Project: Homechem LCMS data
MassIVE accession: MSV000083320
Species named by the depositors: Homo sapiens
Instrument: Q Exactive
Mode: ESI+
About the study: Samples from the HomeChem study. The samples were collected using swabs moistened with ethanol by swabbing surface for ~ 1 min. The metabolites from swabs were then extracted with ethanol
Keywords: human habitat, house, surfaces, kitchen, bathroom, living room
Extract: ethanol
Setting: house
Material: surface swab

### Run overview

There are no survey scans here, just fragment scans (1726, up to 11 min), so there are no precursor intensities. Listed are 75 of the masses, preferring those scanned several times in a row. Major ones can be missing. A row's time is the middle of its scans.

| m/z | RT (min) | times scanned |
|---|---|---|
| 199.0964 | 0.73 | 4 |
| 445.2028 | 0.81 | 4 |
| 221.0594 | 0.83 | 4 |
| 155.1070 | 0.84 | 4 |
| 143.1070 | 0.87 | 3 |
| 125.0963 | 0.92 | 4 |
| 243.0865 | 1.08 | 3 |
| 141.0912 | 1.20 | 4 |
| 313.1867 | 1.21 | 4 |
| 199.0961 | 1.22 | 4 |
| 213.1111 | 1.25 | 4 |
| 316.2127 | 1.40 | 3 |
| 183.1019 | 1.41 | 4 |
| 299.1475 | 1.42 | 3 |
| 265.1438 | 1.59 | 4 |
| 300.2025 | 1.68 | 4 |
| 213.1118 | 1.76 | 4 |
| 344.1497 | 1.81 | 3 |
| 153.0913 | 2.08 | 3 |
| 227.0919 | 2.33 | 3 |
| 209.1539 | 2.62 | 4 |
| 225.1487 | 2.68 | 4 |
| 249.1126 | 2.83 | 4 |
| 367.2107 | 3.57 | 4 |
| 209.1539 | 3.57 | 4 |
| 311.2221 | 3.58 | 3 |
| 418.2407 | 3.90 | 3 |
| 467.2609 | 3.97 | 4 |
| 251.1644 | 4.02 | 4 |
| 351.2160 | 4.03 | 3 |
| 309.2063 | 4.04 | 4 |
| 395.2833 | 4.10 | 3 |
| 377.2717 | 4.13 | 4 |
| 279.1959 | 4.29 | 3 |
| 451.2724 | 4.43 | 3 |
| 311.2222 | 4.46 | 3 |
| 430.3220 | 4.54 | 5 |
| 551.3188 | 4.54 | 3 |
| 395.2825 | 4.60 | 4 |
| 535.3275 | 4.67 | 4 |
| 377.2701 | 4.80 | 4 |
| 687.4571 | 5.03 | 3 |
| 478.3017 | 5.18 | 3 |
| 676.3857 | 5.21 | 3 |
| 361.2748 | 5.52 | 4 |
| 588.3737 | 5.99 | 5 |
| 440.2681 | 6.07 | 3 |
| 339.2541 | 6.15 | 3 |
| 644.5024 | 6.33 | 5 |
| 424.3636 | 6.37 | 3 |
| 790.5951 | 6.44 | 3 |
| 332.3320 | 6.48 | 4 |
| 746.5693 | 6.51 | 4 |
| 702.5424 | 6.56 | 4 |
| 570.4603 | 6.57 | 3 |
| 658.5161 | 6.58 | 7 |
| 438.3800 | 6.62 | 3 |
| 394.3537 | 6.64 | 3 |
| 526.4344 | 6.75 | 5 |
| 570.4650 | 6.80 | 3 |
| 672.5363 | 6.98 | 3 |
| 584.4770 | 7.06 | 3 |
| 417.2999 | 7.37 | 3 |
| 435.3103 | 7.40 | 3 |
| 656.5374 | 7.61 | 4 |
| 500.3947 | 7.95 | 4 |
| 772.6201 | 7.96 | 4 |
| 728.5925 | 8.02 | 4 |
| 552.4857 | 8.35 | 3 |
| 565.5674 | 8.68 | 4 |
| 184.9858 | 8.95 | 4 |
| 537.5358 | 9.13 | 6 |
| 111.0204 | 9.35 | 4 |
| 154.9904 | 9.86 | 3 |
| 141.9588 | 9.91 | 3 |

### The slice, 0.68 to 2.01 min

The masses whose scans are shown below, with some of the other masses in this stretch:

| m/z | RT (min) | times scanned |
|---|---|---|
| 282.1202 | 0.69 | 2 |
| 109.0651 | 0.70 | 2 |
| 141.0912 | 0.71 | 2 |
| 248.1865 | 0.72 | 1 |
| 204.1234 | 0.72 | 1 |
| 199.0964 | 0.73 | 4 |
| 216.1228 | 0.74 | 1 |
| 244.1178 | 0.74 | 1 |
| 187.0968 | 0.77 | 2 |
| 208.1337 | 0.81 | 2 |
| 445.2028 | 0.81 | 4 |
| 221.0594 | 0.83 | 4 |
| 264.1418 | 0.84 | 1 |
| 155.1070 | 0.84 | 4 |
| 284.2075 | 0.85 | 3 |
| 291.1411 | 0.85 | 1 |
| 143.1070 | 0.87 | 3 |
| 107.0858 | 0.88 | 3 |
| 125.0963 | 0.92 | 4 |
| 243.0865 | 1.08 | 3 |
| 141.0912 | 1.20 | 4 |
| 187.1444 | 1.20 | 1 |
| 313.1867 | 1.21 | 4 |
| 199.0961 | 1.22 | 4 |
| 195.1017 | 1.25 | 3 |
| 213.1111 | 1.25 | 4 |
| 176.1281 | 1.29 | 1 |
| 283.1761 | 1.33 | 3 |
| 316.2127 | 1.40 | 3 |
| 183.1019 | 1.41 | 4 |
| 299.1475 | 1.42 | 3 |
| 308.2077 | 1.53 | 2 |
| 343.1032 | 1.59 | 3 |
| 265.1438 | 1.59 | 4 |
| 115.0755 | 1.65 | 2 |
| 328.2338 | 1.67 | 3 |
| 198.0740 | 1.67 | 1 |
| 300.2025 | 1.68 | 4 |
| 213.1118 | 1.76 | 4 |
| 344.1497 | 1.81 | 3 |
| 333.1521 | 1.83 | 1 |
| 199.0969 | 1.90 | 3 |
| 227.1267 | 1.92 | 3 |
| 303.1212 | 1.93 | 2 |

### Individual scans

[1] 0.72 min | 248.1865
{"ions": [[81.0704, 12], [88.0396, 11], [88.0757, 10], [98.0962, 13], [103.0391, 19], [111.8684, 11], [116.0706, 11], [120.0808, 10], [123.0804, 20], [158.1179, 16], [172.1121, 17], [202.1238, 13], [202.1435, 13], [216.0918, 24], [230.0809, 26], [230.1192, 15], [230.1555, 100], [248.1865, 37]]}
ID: Ion formula probably C12H26NO4+. A better scan would help confirm this.

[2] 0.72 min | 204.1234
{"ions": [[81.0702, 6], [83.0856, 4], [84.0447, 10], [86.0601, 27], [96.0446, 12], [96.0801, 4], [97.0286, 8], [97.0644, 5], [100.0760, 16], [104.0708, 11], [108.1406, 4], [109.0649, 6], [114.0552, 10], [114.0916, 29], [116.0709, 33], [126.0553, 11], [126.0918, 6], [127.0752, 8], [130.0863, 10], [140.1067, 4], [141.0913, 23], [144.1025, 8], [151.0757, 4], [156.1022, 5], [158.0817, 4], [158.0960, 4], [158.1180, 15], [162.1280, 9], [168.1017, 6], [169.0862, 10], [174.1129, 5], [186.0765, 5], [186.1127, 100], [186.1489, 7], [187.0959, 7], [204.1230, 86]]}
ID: Fragment formulas: 186.1127 C9H16NO3+, 116.0709 C5H10NO2+, 114.0916 C6H12NO+, 86.0601 C4H8NO+. The ion is C9H18NO4+. Confidence 0.99.

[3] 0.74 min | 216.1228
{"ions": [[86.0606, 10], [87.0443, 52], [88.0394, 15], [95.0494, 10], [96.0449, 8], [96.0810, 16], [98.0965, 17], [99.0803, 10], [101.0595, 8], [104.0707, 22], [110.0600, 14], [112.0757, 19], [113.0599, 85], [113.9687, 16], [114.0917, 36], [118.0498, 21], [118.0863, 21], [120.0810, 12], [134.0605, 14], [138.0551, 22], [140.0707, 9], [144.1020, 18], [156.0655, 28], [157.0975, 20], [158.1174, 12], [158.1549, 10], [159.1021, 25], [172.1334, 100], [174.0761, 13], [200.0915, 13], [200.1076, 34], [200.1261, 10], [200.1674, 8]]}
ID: Peaks explained: 172.1334 C9H18NO2+, 113.0599 C6H9O2+, 87.0443 C4H7O2+. Ion formula probably C10H18NO4+. Confidence 0.83.

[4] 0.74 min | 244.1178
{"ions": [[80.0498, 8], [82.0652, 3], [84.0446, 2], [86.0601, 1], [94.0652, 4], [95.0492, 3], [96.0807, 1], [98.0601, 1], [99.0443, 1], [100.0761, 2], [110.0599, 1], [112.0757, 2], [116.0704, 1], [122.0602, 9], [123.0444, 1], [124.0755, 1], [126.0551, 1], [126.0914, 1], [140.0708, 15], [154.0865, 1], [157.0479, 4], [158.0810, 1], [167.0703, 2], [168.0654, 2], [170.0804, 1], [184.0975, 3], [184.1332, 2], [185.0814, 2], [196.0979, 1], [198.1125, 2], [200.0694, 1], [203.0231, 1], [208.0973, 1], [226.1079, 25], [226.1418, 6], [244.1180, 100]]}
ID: Assigned product ions: 226.1079 C11H16NO4+, 140.0708 C7H10NO2+. The ion is C11H18NO5+. Confidence 0.98.

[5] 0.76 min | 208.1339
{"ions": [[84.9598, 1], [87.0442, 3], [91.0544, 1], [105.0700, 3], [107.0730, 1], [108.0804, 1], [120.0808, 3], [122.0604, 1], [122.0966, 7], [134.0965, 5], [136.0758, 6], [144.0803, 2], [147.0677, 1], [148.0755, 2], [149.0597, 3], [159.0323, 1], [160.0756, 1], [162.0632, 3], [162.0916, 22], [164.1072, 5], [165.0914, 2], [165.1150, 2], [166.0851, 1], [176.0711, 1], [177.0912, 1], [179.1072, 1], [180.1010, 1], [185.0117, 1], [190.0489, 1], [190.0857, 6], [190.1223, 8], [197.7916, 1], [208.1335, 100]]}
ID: Assigned product ions: 190.1223 C12H16NO+, 162.0916 C10H12NO+, 122.0966 C8H12N+. The ion is C12H18NO2+. Confidence 0.99.

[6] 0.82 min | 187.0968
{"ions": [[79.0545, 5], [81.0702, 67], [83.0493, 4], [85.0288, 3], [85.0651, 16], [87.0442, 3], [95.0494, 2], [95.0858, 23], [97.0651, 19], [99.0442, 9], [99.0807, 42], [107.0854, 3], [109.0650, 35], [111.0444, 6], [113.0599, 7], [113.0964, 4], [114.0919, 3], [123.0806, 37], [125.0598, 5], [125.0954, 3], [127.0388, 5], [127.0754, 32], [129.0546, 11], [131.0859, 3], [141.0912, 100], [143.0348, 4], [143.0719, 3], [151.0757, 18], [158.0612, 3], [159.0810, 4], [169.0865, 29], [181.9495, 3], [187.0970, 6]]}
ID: Assigned ions: 141.0912 C8H13O2+, 123.0806 C8H11O+, 99.0807 C6H11O+, 81.0702 C6H9+. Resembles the [M+H-H2O]+ spectrum of Sebacic acid (O=C(O)CCCCCCCCC(=O)O, m/z 185.1172); the precursor differs by +O -CH2. 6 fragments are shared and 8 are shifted. Ion formula C9H15O4+. Treat the relationship as a lead only.

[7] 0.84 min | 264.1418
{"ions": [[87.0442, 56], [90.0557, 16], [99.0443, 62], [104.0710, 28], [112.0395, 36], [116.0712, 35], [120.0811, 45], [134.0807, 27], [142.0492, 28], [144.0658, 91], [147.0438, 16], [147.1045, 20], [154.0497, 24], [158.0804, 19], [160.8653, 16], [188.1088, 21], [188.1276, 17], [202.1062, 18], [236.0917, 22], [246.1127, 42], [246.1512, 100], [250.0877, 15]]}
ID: Low-mass fragments fit 120.0811 C8H10N+.

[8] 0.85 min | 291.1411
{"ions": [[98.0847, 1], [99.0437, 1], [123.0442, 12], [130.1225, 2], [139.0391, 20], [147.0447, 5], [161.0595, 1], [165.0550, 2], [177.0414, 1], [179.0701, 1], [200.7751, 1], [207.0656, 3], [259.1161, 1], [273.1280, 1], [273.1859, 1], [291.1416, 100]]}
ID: Low-mass fragments fit 130.1225 C7H16NO+, 123.0442 C7H7O2+.

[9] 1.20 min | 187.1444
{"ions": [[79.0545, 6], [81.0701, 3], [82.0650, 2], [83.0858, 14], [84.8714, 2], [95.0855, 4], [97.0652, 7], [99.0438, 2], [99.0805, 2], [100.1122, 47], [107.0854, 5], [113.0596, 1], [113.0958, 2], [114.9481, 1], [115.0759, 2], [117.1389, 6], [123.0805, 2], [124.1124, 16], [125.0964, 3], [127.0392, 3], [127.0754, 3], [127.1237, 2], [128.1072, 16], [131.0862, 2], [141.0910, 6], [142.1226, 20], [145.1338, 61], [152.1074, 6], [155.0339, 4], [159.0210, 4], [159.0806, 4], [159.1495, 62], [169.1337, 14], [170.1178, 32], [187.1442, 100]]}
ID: Assigned product ions: 159.1495 C8H19N2O+, 145.1338 C7H17N2O+, 100.1122 C6H14N+. [M+H]+ of C9H18N2O2; best candidate, uncertain: N-(6-formamidohexyl)acetamide, CC(=O)NCCCCCCNC=O. Confidence 0.62. Likely class: Carboxylic acids and derivatives.
Possible structures for C9H18N2O2 [M+H]+ (probability): N-(6-formamidohexyl)acetamide, CC(=O)NCCCCCCNC=O, p=0.62; other, p=0.38

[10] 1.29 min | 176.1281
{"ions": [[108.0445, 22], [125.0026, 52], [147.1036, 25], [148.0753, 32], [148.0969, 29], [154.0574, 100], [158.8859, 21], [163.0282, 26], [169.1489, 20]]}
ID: The ion is C8H18NO3+. A better scan would help confirm this.

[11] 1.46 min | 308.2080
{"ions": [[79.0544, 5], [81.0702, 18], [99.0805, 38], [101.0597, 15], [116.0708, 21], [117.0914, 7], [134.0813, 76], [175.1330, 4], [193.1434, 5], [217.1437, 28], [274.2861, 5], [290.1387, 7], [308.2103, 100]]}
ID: Formula candidates: C14H30NO6+ 0.56. If C14H30NO6+: assigned product ions: 217.1437 C11H21O4+, 101.0597 C5H9O2+, 99.0805 C6H11O+, 81.0702 C6H9+. Mass differences fit C3H9NO2 to 217.1437.

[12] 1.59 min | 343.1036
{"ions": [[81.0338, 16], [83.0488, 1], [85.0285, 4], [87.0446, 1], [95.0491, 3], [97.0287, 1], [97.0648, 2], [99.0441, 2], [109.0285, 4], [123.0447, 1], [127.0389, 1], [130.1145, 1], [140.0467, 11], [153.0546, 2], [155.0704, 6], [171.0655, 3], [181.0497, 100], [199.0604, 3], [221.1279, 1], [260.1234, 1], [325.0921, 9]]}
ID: Assigned ions: 325.0921 C15H17O8+, 181.0497 C9H9O4+, 155.0704 C8H11O3+, 109.0285 C6H5O2+, 85.0285 C4H5O2+, 81.0338 C5H5O+. [M+H-H2O]+ of C15H20O10; a weak lead is COc1cc(C(=O)OCC2OC(O)C(O)C(O)C2O)cc(OC)c1O or something close to it. Confidence 0.59. Likely class: Tannins.

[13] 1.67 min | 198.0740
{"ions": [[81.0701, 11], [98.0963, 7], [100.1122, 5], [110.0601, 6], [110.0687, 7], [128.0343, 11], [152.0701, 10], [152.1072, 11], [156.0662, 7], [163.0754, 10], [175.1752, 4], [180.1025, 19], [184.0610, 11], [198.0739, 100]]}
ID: Low-mass fragments fit 156.0662 C7H10NO3+, 128.0343 C5H6NO3+, 98.0963 C6H12N+.

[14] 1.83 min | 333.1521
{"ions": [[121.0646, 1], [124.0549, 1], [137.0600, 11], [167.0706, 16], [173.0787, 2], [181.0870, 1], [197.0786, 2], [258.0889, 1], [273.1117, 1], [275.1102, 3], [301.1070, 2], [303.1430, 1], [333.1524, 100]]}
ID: Formula candidates: C13H26NaO8+ 0.27. Low-mass fragments fit 137.0600 C8H9O2+, 121.0646 C8H9O+.

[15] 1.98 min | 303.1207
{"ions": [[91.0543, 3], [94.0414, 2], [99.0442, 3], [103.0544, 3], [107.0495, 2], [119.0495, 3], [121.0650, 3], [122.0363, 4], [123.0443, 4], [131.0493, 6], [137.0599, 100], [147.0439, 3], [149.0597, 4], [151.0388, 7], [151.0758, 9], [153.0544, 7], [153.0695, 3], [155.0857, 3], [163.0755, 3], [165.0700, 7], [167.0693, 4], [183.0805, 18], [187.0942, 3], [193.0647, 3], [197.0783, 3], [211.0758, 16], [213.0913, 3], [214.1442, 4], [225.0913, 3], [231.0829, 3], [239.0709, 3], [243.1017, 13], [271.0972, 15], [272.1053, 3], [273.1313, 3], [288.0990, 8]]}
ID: Low-mass fragments fit 151.0758 C9H11O2+, 151.0388 C8H7O3+.

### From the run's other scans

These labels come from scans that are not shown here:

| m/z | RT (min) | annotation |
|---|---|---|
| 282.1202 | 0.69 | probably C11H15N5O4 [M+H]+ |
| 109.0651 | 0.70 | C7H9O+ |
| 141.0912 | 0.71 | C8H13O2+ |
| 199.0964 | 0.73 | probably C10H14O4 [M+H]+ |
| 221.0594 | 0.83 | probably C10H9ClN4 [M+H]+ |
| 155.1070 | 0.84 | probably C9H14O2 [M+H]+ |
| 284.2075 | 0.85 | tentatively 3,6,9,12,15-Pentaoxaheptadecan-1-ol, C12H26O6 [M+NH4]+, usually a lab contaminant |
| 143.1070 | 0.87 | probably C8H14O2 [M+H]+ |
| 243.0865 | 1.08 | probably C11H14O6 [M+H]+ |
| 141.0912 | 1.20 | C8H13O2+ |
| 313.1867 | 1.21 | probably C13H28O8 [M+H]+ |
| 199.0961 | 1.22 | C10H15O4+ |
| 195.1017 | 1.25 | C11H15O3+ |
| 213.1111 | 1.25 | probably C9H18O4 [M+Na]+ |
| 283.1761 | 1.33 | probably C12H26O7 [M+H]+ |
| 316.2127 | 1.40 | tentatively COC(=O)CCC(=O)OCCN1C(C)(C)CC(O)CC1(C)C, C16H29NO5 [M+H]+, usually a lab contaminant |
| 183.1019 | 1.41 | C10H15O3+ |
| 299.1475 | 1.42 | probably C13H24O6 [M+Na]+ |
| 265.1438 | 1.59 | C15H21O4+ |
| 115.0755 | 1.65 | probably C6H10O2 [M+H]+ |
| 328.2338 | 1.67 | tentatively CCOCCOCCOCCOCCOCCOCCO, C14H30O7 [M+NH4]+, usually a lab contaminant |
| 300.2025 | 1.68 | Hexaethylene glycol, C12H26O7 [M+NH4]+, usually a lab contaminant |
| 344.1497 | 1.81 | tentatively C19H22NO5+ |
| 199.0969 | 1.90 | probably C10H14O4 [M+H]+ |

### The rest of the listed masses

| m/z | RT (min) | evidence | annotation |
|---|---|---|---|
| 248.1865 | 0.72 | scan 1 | tentatively C12H26NO4+ |
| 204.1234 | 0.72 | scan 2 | C9H18NO4+ |
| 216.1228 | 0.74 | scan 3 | tentatively C10H18NO4+ |
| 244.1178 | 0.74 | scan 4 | C11H18NO5+ |
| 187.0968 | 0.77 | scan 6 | C9H15O4+ |
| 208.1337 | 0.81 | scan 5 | C12H18NO2+ |
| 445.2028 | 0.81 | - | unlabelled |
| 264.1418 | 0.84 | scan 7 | unlabelled |
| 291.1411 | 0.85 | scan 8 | unlabelled |
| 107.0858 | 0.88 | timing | probably [M+H-2H2O]+ of the molecule that gives 143.1070 (C8H14O2) |
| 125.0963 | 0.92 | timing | probably [M+H-H2O]+ of the molecule that gives 143.1070 (C8H14O2) |
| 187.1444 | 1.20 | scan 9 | tentatively N-(6-formamidohexyl)acetamide, C9H18N2O2 [M+H]+ |
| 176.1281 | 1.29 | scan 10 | probably C8H18NO3+ |
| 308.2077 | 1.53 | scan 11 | unlabelled |
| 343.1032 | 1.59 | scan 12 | tentatively COc1cc(C(=O)OCC2OC(O)C(O)C(O)C2O)cc(OC)c1O or an isomer, C15H20O10 [M+H-H2O]+ |
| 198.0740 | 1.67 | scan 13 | unlabelled |
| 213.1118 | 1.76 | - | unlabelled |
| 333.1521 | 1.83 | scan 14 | unlabelled |
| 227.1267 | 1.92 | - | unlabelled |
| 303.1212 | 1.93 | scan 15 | unlabelled |

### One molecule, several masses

- At 0.87 min, 3 masses probably come from one molecule, C8H14O2: 143.1070 [M+H]+, 125.0963 [M+H-H2O]+ and 107.0858 [M+H-2H2O]+.